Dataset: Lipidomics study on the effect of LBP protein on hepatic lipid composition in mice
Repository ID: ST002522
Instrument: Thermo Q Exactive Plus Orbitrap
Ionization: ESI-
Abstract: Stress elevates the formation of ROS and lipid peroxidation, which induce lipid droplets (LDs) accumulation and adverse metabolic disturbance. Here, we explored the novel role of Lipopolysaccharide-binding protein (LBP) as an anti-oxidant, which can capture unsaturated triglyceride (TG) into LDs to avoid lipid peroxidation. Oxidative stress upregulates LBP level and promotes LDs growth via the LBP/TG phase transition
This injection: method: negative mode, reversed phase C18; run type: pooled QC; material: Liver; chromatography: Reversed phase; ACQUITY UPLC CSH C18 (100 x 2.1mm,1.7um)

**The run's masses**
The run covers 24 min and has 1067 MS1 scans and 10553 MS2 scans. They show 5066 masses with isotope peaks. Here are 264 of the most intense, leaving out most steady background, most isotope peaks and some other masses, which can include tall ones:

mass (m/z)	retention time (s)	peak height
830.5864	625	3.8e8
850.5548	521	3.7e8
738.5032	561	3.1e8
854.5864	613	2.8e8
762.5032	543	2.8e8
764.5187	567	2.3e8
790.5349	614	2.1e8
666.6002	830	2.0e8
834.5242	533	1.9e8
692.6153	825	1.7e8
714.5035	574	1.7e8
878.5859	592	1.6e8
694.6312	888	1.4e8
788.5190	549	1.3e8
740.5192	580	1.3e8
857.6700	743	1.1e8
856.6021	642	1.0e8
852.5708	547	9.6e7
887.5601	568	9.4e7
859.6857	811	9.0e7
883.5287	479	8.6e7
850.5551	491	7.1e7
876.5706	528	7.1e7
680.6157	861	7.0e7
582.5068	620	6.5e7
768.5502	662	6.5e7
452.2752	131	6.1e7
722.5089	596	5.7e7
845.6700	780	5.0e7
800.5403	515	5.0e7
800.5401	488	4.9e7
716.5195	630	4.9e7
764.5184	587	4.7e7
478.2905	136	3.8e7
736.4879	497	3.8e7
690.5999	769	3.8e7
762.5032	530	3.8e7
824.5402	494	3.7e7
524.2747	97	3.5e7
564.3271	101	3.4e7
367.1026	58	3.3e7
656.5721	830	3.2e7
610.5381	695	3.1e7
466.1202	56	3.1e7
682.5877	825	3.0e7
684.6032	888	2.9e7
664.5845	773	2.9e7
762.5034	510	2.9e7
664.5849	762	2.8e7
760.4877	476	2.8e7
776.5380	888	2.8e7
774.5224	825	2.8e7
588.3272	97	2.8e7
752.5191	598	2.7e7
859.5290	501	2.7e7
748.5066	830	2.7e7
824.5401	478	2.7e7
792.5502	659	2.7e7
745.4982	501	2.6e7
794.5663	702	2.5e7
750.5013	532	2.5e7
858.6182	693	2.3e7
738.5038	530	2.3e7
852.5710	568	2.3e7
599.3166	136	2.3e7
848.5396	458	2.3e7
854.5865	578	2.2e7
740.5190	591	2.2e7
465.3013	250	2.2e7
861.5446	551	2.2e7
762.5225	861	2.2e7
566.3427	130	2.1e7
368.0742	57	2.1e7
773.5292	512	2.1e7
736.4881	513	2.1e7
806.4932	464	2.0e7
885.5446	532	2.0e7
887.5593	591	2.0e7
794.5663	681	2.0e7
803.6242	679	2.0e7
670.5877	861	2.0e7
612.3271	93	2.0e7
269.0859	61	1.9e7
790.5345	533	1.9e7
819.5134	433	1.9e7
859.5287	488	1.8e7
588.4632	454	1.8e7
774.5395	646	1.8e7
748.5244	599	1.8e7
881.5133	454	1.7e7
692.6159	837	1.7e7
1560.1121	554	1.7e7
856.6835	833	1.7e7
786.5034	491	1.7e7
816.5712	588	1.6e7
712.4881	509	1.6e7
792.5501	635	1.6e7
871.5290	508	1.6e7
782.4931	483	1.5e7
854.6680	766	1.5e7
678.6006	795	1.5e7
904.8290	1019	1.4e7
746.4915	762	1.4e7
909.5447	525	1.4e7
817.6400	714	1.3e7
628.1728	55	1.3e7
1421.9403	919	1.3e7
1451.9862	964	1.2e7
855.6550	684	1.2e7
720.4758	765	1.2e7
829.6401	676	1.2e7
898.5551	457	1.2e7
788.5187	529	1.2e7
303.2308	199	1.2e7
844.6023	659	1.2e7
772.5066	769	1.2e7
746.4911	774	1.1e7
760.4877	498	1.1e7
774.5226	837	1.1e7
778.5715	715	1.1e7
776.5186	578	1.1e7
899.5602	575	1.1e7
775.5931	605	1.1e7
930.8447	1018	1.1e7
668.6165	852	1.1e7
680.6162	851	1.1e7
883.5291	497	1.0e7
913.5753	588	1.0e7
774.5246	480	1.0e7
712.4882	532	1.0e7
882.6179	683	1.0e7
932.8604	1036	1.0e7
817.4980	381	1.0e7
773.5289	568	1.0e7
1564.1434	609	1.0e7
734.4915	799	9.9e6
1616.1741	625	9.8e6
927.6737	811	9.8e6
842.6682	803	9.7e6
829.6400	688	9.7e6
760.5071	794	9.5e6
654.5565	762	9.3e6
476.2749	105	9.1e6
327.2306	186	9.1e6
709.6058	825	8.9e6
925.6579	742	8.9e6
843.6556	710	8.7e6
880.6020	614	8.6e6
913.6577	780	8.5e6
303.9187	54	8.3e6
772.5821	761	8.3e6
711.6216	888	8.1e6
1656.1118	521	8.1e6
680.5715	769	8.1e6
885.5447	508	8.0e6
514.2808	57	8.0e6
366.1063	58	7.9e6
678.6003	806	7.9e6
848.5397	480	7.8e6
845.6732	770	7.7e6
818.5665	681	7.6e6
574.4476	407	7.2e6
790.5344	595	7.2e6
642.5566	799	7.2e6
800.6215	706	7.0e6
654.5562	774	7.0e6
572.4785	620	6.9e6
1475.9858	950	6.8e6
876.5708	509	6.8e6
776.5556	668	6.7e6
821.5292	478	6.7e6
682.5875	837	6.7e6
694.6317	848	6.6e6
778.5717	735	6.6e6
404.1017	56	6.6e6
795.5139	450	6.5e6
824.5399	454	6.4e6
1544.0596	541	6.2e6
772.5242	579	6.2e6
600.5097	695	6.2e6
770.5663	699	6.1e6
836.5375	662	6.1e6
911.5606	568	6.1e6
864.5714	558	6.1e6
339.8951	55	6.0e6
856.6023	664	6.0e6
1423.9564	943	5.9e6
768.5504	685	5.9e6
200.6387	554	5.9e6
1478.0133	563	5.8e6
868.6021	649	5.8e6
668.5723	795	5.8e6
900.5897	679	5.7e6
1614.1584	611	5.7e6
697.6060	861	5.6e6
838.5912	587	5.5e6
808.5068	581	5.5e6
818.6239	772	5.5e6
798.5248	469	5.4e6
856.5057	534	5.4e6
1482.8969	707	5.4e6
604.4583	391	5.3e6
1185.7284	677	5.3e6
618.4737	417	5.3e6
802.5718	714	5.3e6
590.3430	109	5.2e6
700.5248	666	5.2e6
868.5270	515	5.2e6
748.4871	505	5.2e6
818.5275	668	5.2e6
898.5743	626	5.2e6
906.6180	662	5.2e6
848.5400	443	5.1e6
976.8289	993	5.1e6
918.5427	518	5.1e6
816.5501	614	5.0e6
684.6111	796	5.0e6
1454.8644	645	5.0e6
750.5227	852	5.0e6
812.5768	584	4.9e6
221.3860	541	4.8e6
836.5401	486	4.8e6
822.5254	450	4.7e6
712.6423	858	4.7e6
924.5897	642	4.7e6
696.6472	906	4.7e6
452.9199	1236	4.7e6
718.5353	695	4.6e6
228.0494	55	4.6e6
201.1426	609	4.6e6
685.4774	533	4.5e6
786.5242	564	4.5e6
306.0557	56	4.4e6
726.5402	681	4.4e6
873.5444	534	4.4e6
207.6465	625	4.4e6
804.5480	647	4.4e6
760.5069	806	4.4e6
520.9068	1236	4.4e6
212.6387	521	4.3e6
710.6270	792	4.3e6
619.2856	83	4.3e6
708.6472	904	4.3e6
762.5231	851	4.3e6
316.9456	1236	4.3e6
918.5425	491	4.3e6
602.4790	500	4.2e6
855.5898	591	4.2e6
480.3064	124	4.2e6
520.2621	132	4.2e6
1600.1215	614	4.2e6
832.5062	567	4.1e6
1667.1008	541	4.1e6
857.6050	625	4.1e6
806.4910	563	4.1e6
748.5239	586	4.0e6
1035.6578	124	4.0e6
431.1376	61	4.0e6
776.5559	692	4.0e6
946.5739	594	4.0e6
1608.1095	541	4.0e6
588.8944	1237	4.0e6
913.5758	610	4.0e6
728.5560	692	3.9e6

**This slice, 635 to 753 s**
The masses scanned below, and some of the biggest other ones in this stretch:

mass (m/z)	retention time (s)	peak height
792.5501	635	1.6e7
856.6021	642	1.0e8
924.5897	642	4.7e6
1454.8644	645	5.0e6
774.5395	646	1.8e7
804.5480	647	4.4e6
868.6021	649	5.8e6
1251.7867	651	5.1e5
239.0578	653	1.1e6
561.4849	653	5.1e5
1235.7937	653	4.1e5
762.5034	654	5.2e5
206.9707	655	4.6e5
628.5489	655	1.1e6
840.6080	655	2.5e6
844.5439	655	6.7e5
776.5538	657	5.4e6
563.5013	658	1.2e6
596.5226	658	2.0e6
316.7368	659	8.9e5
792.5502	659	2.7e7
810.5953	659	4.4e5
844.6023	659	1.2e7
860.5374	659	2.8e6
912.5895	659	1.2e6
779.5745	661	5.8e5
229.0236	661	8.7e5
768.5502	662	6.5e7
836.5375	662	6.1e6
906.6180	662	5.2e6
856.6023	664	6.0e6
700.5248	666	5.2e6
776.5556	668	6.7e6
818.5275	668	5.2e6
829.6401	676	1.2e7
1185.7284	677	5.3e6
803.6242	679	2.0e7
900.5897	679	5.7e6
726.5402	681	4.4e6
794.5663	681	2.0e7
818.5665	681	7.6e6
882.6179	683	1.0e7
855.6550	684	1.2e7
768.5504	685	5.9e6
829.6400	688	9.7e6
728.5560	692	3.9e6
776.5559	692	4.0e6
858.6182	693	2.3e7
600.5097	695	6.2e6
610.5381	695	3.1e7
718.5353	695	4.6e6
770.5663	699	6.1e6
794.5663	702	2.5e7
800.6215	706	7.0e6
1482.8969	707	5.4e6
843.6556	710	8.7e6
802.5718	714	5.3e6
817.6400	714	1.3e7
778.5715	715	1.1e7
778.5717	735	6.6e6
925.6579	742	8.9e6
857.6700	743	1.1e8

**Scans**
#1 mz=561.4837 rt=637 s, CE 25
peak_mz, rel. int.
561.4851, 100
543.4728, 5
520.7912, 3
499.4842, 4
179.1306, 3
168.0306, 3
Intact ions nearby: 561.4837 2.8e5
Best ion formula, uncertain: C36H65O4-. A better scan would help confirm this. Estimated probability 0.81.
Peak assignments:
  499.4842 = C35H63O- (CH2O3 lost)
  543.4728 = C36H63O3- (H2O lost)
  561.4851 = precursor

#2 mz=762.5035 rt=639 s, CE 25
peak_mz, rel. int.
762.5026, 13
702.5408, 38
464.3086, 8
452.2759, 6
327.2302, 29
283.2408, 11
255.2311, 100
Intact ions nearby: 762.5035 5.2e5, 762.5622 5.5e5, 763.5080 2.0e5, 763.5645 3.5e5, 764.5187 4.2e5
[M-H]- of PE 38:6, C43H74NO8P. Estimated probability 0.95.
Peak assignments:
  255.2311 = C16H31O2-
  283.2408 = C21H31-
  327.2302 = C22H31O2-
  762.5026 = precursor

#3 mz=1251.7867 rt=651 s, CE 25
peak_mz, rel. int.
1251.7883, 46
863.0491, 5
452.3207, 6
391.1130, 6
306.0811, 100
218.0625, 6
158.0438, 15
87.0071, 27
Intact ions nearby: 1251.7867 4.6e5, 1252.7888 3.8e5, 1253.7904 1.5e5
Likely formula C63H116N2O22 ([M-H]-, ion C63H115N2O22-). Estimated probability 0.77.
Peak assignments:
  87.0071 = C3H3O3-
  158.0438 = C6H8NO4-
  306.0811 = C11H16NO9-
  452.3207 = C22H46NO8-
  1251.7883 = precursor

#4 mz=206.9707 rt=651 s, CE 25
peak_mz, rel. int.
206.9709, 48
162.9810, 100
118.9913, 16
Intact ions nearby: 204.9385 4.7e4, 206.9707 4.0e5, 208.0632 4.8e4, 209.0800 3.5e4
Likely inorganic or metal-containing ion. A better scan would help confirm this. Estimated probability 0.78.

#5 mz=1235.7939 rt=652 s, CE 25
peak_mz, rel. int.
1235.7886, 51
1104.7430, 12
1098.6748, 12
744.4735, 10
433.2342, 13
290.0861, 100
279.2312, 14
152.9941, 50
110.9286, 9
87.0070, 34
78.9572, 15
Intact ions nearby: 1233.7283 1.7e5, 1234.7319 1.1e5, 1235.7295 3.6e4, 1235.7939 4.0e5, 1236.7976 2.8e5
Best ion formula, uncertain: C63H115N2O21-. Estimated probability 0.71.
Peak assignments:
  279.2312 = C18H31O2-
  290.0861 = C11H16NO8-
  433.2342 = C28H33O4-
  744.4735 = C38H68N2O12-•
  1235.7886 = precursor

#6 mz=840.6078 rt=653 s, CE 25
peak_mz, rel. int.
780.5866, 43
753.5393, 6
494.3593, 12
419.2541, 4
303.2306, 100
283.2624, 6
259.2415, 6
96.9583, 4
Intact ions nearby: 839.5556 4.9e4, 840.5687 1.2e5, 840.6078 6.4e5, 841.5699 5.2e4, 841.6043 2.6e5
Likely formula C46H86NO7P ([M+HCOO]-, ion C47H87NO9P-). Estimated probability 0.97. Likely class: Glycerophospholipids.
Peak assignments:
  259.2415 = C19H31-
  283.2624 = C18H35O2-
  303.2306 = C20H31O2-
  419.2541 = C21H40O6P-
  494.3593 = C25H53NO6P-
  753.5393 = C43H78O8P- (C4H9NO lost)
  780.5866 = C45H83NO7P- (C2H4O2 lost)

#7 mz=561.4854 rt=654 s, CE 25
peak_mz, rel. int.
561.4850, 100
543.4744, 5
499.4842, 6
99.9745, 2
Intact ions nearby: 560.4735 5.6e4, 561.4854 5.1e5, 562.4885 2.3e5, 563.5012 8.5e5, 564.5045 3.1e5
The ion is C36H65O4-. Estimated probability 0.97. Likely class: Fatty Acyls.
Peak assignments:
  499.4842 = C35H63O- (CH2O3 lost)
  543.4744 = C36H63O3- (H2O lost)
  561.4850 = precursor
Candidates for C36H66O4 [M-H]-, with the chance of each:
  CCCCCCCCC1C(CCCCCC)C=CC(CCCCCCCC(=O)O)C1CCCCCCCC(=O)O 0.12
  CCCCCCCCC1C(CCCCCCCC(=O)O)C=CC(CCCCCC)C1CCCCCCCC(=O)O 0.03
  something else 0.85

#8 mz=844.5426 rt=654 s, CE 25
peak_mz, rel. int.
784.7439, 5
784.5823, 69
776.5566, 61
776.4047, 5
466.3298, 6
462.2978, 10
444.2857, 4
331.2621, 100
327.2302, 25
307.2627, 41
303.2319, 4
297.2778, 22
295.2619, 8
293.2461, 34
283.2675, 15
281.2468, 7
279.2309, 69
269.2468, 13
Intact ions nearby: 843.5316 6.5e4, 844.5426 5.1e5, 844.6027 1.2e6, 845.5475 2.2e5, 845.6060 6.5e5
Tentatively the lipid PE O-40:6 (C45H80NO7P, [M-H+HCOONa]-). Another ion of the same compound would help confirm this. Estimated probability 0.66. The spectrum may be mixed.
Peak assignments:
  269.2468 = C17H33O2-
  279.2309 = C18H31O2-
  281.2468 = C18H33O2-
  293.2461 = C19H33O2-
  295.2619 = C19H35O2-
  297.2778 = C19H37O2-
  307.2627 = C20H35O2-
  327.2302 = C22H31O2-
  331.2621 = C22H35O2-
  462.2978 = C30H40NO3-
  466.3298 = C30H44NO3-

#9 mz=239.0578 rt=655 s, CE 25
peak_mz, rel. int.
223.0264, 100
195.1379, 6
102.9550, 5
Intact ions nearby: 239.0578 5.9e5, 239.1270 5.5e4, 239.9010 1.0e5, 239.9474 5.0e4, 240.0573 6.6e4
Candidate ion formulas, none certain: C11H12ClN2O2-, score 0.23; C10H12N2O3P-, score 0.08.

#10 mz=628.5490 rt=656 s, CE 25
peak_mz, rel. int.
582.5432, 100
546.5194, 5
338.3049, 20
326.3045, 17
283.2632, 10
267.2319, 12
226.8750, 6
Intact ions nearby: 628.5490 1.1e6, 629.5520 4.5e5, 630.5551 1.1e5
The ion is C37H74NO6-. Estimated probability 1.00.
Peak assignments:
  267.2319 = C17H31O2-
  326.3045 = C20H40NO2-
  338.3049 = C21H40NO2-
  582.5432 = C36H72NO4- (CH2O2 lost)

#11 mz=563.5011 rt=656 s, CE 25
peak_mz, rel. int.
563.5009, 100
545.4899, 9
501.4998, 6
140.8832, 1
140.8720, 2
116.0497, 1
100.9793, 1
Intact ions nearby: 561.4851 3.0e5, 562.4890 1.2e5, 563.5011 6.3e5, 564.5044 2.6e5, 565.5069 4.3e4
Likely formula C36H68O4 ([M-H]-, ion C36H67O4-). Estimated probability 0.99.
Peak assignments:
  501.4998 = C35H65O- (CH2O3 lost)
  545.4899 = C36H65O3- (H2O lost)
  563.5009 = precursor

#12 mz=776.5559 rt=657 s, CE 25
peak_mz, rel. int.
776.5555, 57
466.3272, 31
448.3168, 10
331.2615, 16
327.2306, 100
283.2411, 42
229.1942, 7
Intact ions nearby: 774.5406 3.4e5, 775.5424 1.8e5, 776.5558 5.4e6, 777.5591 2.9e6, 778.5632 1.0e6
Comes out with scan 8, and the two masses fit one molecule, C45H80NO7P, as [M-H+HCOONa]- there and [M-H]- here. So this ion is probably C45H79NO7P-.
Peak assignments:
  229.1942 = C17H25-
  283.2411 = C21H31-
  327.2306 = C22H31O2-
  331.2615 = C22H35O2-
  448.3168 = C23H47NO5P-
  466.3272 = C23H49NO6P-
  776.5555 = precursor

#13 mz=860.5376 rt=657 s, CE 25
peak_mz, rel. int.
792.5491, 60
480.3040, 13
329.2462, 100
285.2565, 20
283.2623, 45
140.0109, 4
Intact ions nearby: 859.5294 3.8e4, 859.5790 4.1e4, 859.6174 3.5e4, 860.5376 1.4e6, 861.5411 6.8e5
[M-H+HCOONa]- of PE 40:5, C45H80NO8P. Another ion of the same compound would help confirm this. Estimated probability 0.91.
Peak assignments:
  283.2623 = C18H35O2-
  285.2565 = C21H33-
  329.2462 = C22H33O2-
  480.3040 = C21H48NNaO7P-
  792.5491 = C45H79NO8P- (CHNaO2 lost)

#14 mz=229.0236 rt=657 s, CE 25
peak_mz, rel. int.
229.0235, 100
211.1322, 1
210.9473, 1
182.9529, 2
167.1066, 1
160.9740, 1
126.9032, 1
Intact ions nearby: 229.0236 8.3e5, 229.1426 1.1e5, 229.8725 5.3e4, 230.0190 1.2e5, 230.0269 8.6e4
Likely inorganic or metal-containing ion. Estimated probability 0.80.

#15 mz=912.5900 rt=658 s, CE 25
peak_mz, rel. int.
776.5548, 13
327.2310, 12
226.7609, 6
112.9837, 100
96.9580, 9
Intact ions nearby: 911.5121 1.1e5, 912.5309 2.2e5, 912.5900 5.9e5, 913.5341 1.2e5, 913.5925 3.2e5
The ion is C47H88NNaO12P-. Another ion of the same compound would help confirm this. Some main peaks are unassigned, so the spectrum may be mixed.

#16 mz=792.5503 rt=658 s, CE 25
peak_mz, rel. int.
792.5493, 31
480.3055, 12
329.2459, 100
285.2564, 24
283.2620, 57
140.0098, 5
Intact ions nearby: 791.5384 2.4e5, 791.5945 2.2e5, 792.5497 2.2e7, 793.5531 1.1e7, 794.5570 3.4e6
Appears at about the same time as scan 13, and together they fit one molecule, C45H80NO8P, as [M-H+HCOONa]- there and [M-H]- here. Level 3: PE 18:0_22:5 | C45H80NO8P | [M-H]-. Double-bond positions are not determined.
Peak assignments:
  140.0098 = C2H7NO4P-
  283.2620 = C18H35O2-
  285.2564 = C21H33-
  329.2459 = C22H33O2-
  480.3055 = C23H47NO7P-
  792.5493 = precursor

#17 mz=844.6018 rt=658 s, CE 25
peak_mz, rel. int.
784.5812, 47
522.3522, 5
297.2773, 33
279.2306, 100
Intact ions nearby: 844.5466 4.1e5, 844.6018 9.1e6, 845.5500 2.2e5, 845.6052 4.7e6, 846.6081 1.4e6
PC 18:2_19:0, C45H86NO8P, [M+HCOO]-; phosphatidylcholine by its class-specific fragments. Double-bond positions are not determined.
Peak assignments:
  279.2306 = C18H31O2-
  297.2773 = C19H37O2-
  522.3522 = C26H53NO7P-
  784.5812 = C44H83NO8P- (C2H4O2 lost)

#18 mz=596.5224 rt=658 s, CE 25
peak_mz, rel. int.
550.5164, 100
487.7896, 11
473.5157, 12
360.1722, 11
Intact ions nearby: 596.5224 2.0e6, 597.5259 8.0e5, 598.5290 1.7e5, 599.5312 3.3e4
The ion is C36H70NO5-. Estimated probability 0.98.
Peak assignments:
  550.5164 = C35H68NO3- (CH2O2 lost)

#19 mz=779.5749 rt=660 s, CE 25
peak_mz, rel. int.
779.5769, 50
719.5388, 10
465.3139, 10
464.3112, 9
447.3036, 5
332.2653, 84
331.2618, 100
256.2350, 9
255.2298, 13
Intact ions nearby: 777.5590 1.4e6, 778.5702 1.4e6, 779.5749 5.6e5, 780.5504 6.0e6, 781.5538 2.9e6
The ion is C45H81NO7P-. The selected precursor is its M+1 isotope peak.

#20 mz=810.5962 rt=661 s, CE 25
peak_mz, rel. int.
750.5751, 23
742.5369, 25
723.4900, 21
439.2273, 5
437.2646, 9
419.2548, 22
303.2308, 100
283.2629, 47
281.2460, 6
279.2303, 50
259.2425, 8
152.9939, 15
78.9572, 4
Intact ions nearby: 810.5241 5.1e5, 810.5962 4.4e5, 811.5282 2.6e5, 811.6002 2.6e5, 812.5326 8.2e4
Best ion formula, uncertain: C46H85NO8P-. Estimated probability 0.79. The spectrum may be mixed.
Peak assignments:
  152.9939 = C3H6O5P-
  279.2303 = C18H31O2-
  281.2460 = C18H33O2-
  283.2629 = C18H35O2-
  303.2308 = C20H31O2-
  437.2646 = C21H42O7P-
  723.4900 = C41H72O8P- (C5H13N lost)
  750.5751 = C44H81NO6P- (C2H4O2 lost)

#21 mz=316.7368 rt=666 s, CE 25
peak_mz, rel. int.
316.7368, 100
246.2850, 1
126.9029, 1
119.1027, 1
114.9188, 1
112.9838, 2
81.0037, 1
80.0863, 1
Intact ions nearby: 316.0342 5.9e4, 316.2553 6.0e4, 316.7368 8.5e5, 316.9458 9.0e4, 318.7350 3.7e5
Likely inorganic or metal-containing ion. A better scan would help confirm this. Estimated probability 0.78.

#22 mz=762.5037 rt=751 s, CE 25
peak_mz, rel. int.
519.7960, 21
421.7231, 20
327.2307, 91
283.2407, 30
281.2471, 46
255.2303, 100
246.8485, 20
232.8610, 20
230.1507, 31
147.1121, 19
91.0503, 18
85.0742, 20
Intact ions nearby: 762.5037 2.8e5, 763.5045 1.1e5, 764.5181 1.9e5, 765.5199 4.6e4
Likely formula C43H74NO8P ([M-H]-, ion C43H73NO8P-). Estimated probability 0.97.
Peak assignments:
  255.2303 = C16H31O2-
  281.2471 = C18H33O2-
  283.2407 = C21H31-
  327.2307 = C22H31O2-

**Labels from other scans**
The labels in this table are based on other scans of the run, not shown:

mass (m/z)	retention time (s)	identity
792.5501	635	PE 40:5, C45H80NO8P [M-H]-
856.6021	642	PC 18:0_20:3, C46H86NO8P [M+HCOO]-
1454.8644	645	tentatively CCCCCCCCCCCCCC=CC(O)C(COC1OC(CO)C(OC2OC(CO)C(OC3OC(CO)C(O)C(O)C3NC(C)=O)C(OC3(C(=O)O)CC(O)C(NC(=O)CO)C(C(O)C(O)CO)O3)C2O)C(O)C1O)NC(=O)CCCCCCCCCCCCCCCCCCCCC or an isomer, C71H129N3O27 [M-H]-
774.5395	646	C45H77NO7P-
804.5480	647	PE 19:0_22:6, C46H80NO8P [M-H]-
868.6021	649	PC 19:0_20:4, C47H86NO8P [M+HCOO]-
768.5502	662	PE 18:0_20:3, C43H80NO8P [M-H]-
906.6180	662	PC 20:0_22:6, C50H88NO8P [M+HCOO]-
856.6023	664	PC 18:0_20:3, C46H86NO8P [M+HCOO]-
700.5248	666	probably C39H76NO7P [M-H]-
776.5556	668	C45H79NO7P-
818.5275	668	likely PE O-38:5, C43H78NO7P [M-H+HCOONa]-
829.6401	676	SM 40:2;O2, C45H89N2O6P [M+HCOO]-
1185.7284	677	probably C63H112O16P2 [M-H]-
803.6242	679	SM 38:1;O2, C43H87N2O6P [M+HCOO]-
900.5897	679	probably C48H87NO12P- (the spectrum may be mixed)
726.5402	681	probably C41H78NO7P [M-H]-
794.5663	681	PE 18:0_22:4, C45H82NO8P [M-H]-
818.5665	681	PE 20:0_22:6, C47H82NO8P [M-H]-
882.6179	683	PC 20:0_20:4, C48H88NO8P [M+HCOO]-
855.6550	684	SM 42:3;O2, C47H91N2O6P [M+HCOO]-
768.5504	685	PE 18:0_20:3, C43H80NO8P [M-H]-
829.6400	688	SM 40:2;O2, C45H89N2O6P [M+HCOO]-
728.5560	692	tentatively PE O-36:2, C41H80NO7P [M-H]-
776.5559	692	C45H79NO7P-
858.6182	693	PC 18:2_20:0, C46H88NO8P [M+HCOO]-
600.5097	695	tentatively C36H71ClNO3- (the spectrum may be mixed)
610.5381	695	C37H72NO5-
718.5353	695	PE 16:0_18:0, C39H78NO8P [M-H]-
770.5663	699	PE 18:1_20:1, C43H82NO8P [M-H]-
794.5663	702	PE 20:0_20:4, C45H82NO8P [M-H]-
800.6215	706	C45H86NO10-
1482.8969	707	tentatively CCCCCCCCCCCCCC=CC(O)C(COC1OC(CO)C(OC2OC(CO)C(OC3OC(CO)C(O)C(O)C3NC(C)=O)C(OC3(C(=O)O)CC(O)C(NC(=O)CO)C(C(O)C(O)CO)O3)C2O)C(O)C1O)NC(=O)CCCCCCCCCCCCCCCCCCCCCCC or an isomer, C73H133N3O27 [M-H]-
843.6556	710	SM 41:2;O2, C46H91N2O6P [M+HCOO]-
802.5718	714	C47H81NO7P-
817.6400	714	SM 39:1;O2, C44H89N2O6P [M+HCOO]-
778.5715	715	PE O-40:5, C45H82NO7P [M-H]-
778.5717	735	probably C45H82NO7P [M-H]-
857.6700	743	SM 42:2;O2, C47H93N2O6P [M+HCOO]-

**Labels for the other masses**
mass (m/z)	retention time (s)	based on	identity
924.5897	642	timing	probably [M+HCOO+HCOONa]- of the molecule that gives 856.6021 (PC 18:0_20:3)
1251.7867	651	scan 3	probably C63H116N2O22 [M-H]-
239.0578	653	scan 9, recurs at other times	unknown (perhaps background, or a peak's tail)
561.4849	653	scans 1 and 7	tentatively C36H65O4-
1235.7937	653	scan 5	tentatively C63H115N2O21-
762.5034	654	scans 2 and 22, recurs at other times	PE 38:6, C43H74NO8P [M-H]- (perhaps background, or a peak's tail)
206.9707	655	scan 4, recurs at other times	probably an inorganic or metal-containing ion (perhaps background, or a peak's tail)
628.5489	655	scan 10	C37H74NO6-
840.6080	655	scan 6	probably C46H86NO7P [M+HCOO]-
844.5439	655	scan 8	tentatively PE O-40:6, C45H80NO7P [M-H+HCOONa]- (the spectrum may be mixed)
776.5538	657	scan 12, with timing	probably [M-H]- of the molecule that gives 844.5439 (tentatively PE O-40:6)
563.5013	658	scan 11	probably C36H68O4 [M-H]-
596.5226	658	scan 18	C36H70NO5-
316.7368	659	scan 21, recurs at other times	probably an inorganic or metal-containing ion (perhaps background, or a peak's tail)
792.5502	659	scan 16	PE 18:0_22:5, C45H80NO8P [M-H]-
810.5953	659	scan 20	tentatively C46H85NO8P- (the spectrum may be mixed)
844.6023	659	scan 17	PC 18:2_19:0, C45H86NO8P [M+HCOO]-
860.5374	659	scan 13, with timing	probably [M-H+HCOONa]- of the molecule that gives 792.5502 (PE 18:0_22:5)
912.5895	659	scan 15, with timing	probably [M+HCOO+HCOONa]- of the molecule that gives 844.6023 (PC 18:2_19:0)
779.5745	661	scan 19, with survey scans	probably an isotope peak of 778.5706
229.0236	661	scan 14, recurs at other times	probably an inorganic or metal-containing ion (perhaps background, or a peak's tail)
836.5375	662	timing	probably [M-H+HCOONa]- of the molecule that gives 768.5502 (PE 18:0_20:3)
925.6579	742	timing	probably [M+HCOO+HCOONa]- of the molecule that gives 857.6700 (SM 42:2;O2)

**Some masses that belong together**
- At 642 s, 2 masses probably come from one molecule, PC 18:0_20:3 (C46H86NO8P): 856.6021 [M+HCOO]- and 924.5897 [M+HCOO+HCOONa]-.
- At 655 s, 2 masses probably come from one molecule, tentatively PE O-40:6 (C45H80NO7P): 844.5439 [M-H+HCOONa]- and 776.5538 [M-H]-.
- At 659 s, 2 masses probably come from one molecule, PE 18:0_22:5 (C45H80NO8P): 792.5502 [M-H]- and 860.5374 [M-H+HCOONa]-.
- At 659 s, 2 masses probably come from one molecule, PC 18:2_19:0 (C45H86NO8P): 844.6023 [M+HCOO]- and 912.5895 [M+HCOO+HCOONa]-.
- At 662 s, 2 masses probably come from one molecule, PE 18:0_20:3 (C43H80NO8P): 768.5502 [M-H]- and 836.5375 [M-H+HCOONa]-.
- At 743 s, 2 masses probably come from one molecule, SM 42:2;O2 (C47H93N2O6P): 857.6700 [M+HCOO]- and 925.6579 [M+HCOO+HCOONa]-.